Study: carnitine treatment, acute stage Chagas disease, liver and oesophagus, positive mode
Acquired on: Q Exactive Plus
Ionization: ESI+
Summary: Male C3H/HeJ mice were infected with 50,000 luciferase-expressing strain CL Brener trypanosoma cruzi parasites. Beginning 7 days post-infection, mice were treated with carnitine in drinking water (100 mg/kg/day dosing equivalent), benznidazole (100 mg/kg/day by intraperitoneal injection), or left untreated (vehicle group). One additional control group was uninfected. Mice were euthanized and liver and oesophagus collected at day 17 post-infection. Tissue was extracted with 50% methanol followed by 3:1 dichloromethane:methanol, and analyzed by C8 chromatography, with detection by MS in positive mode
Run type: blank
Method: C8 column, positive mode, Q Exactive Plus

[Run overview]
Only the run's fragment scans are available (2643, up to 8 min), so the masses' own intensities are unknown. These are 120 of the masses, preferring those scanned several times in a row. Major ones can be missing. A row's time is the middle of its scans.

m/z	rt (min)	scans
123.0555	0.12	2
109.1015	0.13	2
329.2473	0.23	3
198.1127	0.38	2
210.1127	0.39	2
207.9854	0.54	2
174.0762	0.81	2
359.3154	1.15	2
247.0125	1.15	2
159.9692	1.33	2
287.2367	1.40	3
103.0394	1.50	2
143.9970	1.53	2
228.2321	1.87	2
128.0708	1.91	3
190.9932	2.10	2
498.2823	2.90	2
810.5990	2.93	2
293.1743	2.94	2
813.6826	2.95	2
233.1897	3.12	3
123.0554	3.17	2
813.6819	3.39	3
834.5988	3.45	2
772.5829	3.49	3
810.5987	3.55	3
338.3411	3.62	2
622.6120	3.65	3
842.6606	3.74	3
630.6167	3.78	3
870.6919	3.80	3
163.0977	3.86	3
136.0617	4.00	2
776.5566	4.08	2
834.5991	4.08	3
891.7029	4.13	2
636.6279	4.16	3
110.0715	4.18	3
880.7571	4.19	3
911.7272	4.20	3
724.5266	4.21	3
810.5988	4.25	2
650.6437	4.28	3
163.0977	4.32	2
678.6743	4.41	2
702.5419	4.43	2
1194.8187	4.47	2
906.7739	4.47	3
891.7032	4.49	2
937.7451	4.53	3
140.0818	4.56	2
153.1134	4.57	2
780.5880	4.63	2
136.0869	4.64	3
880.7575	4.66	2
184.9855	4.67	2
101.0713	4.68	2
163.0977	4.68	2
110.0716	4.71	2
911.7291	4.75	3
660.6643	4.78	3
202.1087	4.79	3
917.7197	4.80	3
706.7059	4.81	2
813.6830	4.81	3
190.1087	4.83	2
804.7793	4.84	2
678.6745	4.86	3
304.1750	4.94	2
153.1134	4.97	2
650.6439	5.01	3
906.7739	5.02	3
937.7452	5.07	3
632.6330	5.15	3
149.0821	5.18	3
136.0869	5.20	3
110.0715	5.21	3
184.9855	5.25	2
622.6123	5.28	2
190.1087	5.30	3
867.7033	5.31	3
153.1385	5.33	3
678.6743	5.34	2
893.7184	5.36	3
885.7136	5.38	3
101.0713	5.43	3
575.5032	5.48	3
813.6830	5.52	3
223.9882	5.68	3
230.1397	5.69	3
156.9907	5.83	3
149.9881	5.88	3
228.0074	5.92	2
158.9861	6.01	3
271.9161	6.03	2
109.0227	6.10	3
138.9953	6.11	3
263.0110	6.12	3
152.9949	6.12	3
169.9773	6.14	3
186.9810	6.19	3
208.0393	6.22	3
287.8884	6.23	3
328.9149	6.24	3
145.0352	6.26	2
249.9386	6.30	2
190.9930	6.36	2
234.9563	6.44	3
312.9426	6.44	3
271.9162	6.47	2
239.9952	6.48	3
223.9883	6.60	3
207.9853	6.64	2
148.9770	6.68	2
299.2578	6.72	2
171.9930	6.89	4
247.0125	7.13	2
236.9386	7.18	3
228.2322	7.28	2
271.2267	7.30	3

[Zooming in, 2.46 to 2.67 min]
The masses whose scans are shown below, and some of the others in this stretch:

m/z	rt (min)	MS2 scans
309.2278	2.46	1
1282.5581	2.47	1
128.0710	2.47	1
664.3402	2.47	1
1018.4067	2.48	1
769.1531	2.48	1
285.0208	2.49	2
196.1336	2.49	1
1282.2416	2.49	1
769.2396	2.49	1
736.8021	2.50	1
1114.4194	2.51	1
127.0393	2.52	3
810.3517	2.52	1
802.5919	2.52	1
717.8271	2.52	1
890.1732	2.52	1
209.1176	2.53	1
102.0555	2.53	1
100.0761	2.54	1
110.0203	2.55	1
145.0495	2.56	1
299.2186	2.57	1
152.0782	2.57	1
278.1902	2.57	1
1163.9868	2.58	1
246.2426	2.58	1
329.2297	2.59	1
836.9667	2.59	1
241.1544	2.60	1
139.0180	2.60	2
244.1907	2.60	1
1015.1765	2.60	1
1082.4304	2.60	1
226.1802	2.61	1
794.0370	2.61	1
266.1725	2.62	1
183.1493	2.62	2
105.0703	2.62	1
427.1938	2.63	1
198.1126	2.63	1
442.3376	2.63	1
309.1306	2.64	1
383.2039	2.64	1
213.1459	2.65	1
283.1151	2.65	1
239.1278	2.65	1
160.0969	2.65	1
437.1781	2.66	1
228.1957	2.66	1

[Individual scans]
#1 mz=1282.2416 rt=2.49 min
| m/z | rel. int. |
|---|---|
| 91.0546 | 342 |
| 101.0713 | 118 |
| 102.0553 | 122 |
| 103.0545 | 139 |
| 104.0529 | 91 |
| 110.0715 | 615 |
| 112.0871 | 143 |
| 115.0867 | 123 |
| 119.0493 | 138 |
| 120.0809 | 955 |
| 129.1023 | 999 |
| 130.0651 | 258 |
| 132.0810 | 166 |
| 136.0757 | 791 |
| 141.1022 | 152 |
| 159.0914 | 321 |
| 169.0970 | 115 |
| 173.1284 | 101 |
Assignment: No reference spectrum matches. No confident formula. Low-mass fragments fit 136.0757 C8H10NO+, 129.1023 C6H13N2O+, 120.0809 C8H10N+, 110.0715 C5H8N3+, 91.0546 C7H7+.

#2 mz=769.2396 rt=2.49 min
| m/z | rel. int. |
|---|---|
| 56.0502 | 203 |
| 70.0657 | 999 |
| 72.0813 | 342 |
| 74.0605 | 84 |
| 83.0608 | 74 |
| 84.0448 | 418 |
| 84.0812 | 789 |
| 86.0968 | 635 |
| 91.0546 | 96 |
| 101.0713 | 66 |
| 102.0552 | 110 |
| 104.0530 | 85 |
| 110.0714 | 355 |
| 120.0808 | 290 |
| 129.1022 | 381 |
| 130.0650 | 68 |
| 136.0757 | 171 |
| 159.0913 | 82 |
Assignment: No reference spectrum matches. No confident formula. Low-mass fragments fit 129.1022 C6H13N2O+, 86.0968 C5H12N+, 84.0812 C5H10N+, 84.0448 C4H6NO+, 70.0657 C4H8N+.

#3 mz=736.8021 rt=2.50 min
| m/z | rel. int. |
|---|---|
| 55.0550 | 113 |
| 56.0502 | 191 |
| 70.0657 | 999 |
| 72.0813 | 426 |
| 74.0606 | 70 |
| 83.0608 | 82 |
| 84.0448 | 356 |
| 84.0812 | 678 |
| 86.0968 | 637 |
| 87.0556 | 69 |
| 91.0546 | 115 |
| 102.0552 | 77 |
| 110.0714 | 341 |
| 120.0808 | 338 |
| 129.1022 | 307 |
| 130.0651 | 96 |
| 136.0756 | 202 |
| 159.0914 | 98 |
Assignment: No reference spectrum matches. No confident formula. Low-mass fragments fit 86.0968 C5H12N+, 84.0812 C5H10N+, 84.0448 C4H6NO+, 72.0813 C4H10N+, 70.0657 C4H8N+.

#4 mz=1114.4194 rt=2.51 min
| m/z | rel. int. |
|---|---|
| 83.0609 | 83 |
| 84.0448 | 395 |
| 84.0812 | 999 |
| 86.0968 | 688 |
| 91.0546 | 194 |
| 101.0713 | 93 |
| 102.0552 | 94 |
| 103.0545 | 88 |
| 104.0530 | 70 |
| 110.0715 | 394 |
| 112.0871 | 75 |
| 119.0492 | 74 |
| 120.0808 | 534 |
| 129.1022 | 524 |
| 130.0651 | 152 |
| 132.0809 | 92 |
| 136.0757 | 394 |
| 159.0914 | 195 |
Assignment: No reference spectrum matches. No confident formula. Low-mass fragments fit 129.1022 C6H13N2O+, 120.0808 C8H10N+, 86.0968 C5H12N+, 84.0812 C5H10N+, 84.0448 C4H6NO+.

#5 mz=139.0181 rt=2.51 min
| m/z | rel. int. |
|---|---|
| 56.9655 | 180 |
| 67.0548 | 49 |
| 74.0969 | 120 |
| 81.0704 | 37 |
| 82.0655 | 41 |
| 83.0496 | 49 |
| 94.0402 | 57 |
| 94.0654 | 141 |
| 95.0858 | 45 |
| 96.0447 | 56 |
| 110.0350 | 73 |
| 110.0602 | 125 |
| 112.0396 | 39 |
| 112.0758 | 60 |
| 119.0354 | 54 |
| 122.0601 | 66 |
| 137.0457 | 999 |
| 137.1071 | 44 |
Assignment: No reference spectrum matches. No confident formula.

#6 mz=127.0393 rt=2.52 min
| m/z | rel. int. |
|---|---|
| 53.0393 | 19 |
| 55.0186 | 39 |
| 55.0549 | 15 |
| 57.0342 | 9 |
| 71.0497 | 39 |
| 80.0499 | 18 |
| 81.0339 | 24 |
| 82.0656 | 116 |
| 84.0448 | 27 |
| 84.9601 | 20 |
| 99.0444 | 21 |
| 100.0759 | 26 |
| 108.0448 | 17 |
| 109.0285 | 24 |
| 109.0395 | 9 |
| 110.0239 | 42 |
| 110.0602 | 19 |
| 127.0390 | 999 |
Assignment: Ion formula probably C6H7O3+.

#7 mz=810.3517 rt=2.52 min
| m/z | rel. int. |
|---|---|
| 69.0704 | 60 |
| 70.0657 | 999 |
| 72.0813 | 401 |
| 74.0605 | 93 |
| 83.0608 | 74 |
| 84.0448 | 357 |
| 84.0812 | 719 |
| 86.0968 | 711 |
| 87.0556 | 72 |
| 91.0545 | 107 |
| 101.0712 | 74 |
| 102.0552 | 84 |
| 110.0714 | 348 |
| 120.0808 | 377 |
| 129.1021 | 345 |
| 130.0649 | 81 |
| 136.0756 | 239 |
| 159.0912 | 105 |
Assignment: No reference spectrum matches. No confident formula. Low-mass fragments fit 120.0808 C8H10N+, 86.0968 C5H12N+, 84.0812 C5H10N+, 72.0813 C4H10N+, 70.0657 C4H8N+.

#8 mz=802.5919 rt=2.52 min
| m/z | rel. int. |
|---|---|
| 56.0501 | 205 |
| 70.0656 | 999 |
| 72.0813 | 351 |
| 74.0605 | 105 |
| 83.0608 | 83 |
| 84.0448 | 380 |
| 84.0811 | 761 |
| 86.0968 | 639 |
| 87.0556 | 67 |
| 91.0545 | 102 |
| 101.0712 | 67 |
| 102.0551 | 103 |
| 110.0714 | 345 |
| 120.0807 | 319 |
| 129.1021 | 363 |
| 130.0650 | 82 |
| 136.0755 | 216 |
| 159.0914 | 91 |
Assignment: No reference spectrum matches. No confident formula. Low-mass fragments fit 86.0968 C5H12N+, 84.0811 C5H10N+, 84.0448 C4H6NO+, 72.0813 C4H10N+, 70.0656 C4H8N+.

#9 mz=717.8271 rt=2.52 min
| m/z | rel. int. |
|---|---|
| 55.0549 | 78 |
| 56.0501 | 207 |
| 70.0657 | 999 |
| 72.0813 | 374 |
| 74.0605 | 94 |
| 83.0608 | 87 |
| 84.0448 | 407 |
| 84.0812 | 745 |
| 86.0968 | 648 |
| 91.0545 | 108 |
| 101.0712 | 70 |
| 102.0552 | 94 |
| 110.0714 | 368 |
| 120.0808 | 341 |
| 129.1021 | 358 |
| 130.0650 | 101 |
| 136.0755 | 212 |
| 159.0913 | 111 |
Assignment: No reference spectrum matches. No confident formula. Low-mass fragments fit 86.0968 C5H12N+, 84.0812 C5H10N+, 84.0448 C4H6NO+, 72.0813 C4H10N+, 70.0657 C4H8N+.

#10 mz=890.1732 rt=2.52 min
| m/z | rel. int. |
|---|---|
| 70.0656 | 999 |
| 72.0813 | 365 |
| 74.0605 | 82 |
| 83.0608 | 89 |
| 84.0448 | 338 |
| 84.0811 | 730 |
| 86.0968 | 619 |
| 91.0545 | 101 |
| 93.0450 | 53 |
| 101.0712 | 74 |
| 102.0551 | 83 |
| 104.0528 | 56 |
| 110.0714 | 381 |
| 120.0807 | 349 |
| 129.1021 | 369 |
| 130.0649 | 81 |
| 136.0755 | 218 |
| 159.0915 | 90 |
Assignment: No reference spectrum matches. No confident formula. Low-mass fragments fit 110.0714 C5H8N3+, 86.0968 C5H12N+, 84.0811 C5H10N+, 72.0813 C4H10N+, 70.0656 C4H8N+.

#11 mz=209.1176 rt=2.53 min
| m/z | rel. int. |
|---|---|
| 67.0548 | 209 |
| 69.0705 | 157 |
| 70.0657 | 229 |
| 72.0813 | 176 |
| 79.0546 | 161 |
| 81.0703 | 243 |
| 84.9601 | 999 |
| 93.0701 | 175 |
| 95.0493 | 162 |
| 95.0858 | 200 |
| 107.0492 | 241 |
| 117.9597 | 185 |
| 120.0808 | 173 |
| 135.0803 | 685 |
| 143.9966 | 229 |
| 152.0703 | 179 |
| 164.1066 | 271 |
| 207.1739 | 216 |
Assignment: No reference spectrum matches. No confident formula. Low-mass fragments fit 107.0492 C7H7O+, 95.0858 C7H11+, 81.0703 C6H9+, 70.0657 C4H8N+, 67.0548 C5H7+.

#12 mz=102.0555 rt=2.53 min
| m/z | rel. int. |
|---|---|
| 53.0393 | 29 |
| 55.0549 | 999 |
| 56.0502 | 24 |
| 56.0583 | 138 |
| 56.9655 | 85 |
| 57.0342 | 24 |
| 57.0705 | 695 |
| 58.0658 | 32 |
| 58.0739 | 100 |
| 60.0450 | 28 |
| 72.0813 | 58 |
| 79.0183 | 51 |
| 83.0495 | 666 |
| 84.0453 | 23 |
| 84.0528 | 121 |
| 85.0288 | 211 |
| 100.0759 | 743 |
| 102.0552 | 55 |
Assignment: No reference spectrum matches. No confident formula. Losses from the precursor: NH3 to 85.0288. Low-mass fragments fit 85.0288 C4H5O2+, 55.0549 C4H7+.

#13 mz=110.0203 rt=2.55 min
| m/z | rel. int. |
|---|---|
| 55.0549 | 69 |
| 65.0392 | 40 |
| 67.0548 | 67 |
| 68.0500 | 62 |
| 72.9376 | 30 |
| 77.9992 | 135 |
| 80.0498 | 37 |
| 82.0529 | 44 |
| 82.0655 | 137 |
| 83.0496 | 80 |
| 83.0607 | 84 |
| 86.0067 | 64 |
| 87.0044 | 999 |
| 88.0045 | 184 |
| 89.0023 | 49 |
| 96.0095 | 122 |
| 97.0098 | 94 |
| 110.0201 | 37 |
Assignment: Reads as inorganic or metal-containing ion.

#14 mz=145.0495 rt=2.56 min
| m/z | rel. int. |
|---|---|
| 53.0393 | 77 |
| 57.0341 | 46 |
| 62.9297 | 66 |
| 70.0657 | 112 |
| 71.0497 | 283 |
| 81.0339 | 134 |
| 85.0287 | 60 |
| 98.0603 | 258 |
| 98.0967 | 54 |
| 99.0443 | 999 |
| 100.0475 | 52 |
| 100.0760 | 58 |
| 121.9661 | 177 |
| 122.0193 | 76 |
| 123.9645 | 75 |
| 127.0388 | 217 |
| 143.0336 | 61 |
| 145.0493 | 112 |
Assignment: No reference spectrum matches. No confident formula. Losses from the precursor: H2O to 127.0388, CH2O2 to 99.0443, CH2O2 + H2O to 81.0339, C2H2O3 to 71.0497. Low-mass fragments fit 99.0443 C5H7O2+, 85.0287 C4H5O2+, 81.0339 C5H5O+, 71.0497 C4H7O+, 53.0393 C4H5+.

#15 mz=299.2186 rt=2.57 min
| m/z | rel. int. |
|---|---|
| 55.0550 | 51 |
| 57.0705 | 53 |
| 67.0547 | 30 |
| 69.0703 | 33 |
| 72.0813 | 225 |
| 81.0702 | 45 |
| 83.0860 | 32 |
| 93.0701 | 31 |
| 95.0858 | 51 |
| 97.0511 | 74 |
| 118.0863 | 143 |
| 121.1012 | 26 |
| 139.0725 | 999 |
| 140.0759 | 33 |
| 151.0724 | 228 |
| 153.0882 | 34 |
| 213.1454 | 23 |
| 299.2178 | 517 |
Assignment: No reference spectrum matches. No confident formula. Low-mass fragments fit 97.0511 C3H5N4+, 95.0858 C7H11+, 72.0813 C4H10N+, 57.0705 C4H9+, 55.0550 C4H7+.

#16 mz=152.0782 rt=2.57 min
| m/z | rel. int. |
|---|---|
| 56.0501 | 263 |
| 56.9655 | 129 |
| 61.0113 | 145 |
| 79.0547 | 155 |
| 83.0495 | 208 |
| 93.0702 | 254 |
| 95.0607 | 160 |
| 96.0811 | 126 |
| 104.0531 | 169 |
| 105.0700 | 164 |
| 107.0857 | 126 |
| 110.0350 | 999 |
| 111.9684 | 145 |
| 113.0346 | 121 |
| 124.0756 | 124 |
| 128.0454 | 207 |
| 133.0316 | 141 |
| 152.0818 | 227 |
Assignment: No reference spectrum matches. No confident formula. Low-mass fragments fit 83.0495 C5H7O+, 56.0501 C3H6N+.

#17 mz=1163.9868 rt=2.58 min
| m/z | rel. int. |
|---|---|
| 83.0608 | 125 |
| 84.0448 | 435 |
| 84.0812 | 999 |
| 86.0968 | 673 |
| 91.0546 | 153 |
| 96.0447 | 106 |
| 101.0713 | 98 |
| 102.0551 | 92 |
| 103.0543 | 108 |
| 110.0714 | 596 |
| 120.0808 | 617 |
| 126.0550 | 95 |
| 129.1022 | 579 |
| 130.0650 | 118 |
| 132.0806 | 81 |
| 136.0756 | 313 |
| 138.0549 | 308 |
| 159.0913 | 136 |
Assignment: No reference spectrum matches. No confident formula. Low-mass fragments fit 129.1022 C6H13N2O+, 120.0808 C8H10N+, 110.0714 C5H8N3+, 86.0968 C5H12N+, 84.0812 C5H10N+.

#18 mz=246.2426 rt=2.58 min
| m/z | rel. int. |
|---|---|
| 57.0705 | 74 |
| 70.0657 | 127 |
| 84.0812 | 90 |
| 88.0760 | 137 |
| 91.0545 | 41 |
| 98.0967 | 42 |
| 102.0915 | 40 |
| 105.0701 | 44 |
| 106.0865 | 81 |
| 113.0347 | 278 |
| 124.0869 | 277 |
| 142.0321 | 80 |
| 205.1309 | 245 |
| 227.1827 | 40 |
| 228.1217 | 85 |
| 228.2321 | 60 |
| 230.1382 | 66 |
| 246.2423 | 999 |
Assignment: The ion is C14H32NO2+. This scan alone may not settle the call.

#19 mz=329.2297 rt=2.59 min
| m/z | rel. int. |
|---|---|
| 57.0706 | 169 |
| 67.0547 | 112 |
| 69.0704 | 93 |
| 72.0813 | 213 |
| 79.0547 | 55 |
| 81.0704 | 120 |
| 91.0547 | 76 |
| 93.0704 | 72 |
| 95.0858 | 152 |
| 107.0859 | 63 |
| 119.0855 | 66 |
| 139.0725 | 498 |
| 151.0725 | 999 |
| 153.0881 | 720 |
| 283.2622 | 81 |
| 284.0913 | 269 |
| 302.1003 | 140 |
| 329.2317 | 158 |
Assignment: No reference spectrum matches. No confident formula. Low-mass fragments fit 95.0858 C7H11+, 81.0704 C6H9+, 72.0813 C4H10N+, 67.0547 C5H7+, 57.0706 C4H9+.

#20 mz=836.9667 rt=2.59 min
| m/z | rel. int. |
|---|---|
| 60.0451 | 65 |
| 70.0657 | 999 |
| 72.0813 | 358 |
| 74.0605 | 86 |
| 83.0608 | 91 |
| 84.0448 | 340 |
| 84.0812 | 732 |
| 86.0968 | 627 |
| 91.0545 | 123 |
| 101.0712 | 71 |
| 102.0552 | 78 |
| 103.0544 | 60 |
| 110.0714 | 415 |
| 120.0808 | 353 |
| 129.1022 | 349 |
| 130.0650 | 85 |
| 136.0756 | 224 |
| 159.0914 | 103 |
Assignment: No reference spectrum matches. No confident formula. Low-mass fragments fit 110.0714 C5H8N3+, 86.0968 C5H12N+, 84.0812 C5H10N+, 72.0813 C4H10N+, 70.0657 C4H8N+.

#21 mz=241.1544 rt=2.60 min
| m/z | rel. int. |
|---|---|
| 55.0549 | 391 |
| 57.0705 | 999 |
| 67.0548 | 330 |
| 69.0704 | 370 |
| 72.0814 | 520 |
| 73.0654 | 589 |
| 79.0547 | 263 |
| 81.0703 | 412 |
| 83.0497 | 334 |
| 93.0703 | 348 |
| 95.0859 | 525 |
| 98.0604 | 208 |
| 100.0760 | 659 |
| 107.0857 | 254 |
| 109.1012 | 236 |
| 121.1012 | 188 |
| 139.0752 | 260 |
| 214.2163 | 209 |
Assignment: Assigned ions: 100.0760 C5H10NO+, 95.0859 C7H11+, 81.0703 C6H9+, 73.0654 C4H9O+, 72.0814 C4H10N+, 57.0705 C4H9+. Ion formula probably C12H21N2O3+.

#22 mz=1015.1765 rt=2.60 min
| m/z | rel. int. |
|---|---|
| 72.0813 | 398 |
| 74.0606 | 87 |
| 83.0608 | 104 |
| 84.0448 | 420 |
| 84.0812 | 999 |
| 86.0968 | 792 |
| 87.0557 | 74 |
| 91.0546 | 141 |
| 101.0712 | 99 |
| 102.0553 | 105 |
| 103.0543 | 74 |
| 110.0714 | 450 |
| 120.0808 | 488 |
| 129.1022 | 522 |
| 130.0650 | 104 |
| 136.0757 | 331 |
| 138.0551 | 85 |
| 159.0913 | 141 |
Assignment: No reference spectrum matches. No confident formula. Low-mass fragments fit 129.1022 C6H13N2O+, 120.0808 C8H10N+, 110.0714 C5H8N3+, 86.0968 C5H12N+, 84.0812 C5H10N+.

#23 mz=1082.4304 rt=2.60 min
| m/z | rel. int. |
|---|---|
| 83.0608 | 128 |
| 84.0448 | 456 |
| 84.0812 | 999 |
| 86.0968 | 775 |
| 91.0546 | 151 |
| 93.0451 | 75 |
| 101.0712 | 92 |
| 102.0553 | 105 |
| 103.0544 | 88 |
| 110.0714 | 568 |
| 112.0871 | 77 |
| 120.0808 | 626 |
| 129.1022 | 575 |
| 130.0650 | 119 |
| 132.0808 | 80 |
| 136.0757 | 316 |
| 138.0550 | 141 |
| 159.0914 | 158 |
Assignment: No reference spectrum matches. No confident formula. Low-mass fragments fit 129.1022 C6H13N2O+, 120.0808 C8H10N+, 110.0714 C5H8N3+, 86.0968 C5H12N+, 84.0812 C5H10N+.

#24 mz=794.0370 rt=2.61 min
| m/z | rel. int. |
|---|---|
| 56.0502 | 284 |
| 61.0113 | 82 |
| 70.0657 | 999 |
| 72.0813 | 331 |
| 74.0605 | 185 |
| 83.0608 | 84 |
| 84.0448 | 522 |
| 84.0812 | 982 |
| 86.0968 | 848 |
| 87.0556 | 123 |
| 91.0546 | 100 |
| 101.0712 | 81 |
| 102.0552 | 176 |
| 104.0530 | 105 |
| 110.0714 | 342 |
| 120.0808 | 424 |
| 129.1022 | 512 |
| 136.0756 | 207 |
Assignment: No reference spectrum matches. No confident formula. Low-mass fragments fit 120.0808 C8H10N+, 86.0968 C5H12N+, 84.0812 C5H10N+, 84.0448 C4H6NO+, 70.0657 C4H8N+.

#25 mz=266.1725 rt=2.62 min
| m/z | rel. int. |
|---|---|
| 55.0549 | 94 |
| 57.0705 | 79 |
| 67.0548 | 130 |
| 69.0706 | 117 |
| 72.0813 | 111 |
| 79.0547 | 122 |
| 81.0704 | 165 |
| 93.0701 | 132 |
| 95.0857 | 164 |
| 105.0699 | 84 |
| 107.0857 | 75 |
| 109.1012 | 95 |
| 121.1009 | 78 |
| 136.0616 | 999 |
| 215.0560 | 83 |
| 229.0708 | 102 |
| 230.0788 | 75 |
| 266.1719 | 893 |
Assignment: The ion is C13H25NNaO3+. This ion alone may not settle the call.

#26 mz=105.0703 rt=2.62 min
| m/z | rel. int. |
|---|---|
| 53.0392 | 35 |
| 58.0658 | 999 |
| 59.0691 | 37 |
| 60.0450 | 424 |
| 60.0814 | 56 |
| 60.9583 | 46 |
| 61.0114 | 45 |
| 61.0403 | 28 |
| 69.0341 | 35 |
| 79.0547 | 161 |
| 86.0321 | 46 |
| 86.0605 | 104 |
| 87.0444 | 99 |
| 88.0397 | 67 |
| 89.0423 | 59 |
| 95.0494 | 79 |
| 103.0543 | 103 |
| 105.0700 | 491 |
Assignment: Ion formula probably C8H9+. This scan alone may not settle the call. Much of the strong signal is not assigned to this ion.

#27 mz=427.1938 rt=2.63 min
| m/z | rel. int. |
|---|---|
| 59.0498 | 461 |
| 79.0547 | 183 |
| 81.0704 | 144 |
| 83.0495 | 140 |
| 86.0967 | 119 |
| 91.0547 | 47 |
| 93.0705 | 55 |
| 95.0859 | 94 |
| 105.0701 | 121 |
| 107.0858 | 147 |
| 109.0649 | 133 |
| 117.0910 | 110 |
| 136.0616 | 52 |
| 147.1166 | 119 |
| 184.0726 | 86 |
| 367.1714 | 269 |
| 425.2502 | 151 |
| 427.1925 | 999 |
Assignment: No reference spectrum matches. No confident formula. Low-mass fragments fit 107.0858 C8H11+, 83.0495 C5H7O+, 81.0704 C6H9+, 79.0547 C6H7+, 59.0498 C3H7O+.

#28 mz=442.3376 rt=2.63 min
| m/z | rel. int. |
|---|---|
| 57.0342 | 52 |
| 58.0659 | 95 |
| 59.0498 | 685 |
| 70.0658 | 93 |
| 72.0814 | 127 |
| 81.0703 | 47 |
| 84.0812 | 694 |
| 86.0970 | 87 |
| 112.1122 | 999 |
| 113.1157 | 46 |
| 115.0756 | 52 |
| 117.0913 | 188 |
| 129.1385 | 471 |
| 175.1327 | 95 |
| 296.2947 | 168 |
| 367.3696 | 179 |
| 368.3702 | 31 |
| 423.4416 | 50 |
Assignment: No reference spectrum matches. Candidate ion formulas, none certain: C22H44N5O4+, score 0.12. Low-mass fragments fit 129.1385 C7H17N2+, 117.0913 C6H13O2+, 112.1122 C7H14N+, 84.0812 C5H10N+, 59.0498 C3H7O+.

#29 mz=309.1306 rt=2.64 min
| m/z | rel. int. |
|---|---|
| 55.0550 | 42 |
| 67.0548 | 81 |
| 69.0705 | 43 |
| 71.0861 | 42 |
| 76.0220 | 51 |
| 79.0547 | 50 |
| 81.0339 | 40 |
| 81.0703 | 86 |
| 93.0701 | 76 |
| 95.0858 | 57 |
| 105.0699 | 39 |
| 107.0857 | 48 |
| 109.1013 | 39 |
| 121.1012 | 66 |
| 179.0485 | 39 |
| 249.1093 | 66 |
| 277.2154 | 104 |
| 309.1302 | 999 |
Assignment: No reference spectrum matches. No confident formula. Losses from the precursor: C2H4O2 to 249.1093. Low-mass fragments fit 121.1012 C9H13+, 95.0858 C7H11+, 93.0701 C7H9+, 81.0703 C6H9+, 67.0548 C5H7+.

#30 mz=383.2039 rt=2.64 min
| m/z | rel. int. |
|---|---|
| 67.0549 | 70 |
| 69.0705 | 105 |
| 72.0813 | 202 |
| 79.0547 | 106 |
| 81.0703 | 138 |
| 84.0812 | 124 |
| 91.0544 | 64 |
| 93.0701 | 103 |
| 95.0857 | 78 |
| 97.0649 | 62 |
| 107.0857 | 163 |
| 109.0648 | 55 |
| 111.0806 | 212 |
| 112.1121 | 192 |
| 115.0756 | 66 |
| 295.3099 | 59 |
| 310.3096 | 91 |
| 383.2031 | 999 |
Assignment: Ion formula probably C16H27N6O5+. The call may need more than this one scan.

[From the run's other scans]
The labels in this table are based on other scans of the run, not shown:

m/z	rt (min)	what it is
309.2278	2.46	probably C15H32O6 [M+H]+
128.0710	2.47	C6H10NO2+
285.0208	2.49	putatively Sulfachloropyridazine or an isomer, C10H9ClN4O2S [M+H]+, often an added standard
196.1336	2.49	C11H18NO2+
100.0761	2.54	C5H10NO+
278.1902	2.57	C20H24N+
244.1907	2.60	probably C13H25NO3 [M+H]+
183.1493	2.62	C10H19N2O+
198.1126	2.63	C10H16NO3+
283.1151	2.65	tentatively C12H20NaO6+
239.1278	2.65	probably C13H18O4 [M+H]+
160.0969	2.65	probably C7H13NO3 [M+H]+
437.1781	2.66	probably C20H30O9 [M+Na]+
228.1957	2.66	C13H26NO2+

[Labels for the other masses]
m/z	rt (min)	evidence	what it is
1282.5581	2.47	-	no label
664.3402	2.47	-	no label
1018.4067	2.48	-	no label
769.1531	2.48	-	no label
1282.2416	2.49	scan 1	no label
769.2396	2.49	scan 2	no label
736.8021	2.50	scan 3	no label
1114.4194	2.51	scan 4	no label
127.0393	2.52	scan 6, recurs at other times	tentatively C6H7O3+ (perhaps background, or a peak's tail)
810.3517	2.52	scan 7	no label
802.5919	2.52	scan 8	no label
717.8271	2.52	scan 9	no label
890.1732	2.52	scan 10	no label
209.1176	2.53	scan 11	no label
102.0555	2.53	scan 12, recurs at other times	no label (perhaps background, or a peak's tail)
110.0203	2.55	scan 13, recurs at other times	probably an inorganic or metal-containing ion (perhaps background, or a peak's tail)
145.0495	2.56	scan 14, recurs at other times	no label (perhaps background, or a peak's tail)
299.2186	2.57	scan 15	no label
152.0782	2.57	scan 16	no label
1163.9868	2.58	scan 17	no label
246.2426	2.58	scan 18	probably C14H32NO2+
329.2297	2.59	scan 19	no label
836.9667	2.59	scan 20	no label
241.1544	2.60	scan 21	tentatively C12H21N2O3+
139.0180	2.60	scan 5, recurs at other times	no label (perhaps background, or a peak's tail)
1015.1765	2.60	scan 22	no label
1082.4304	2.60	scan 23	no label
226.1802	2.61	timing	probably [M+H-H2O]+ of the molecule that gives 244.1907 (C13H25NO3)
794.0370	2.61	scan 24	no label
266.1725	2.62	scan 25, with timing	probably [M+Na]+ of the molecule that gives 244.1907 (C13H25NO3)
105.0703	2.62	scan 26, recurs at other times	tentatively C8H9+ (the spectrum may be mixed) (perhaps background, or a peak's tail)
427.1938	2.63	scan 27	no label
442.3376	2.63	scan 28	no label
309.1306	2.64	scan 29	no label
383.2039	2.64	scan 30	tentatively C16H27N6O5+
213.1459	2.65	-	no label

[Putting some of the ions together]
- At 2.60 min, 3 masses probably come from one molecule, C13H25NO3: 244.1907 [M+H]+, 266.1725 [M+Na]+ and 226.1802 [M+H-H2O]+.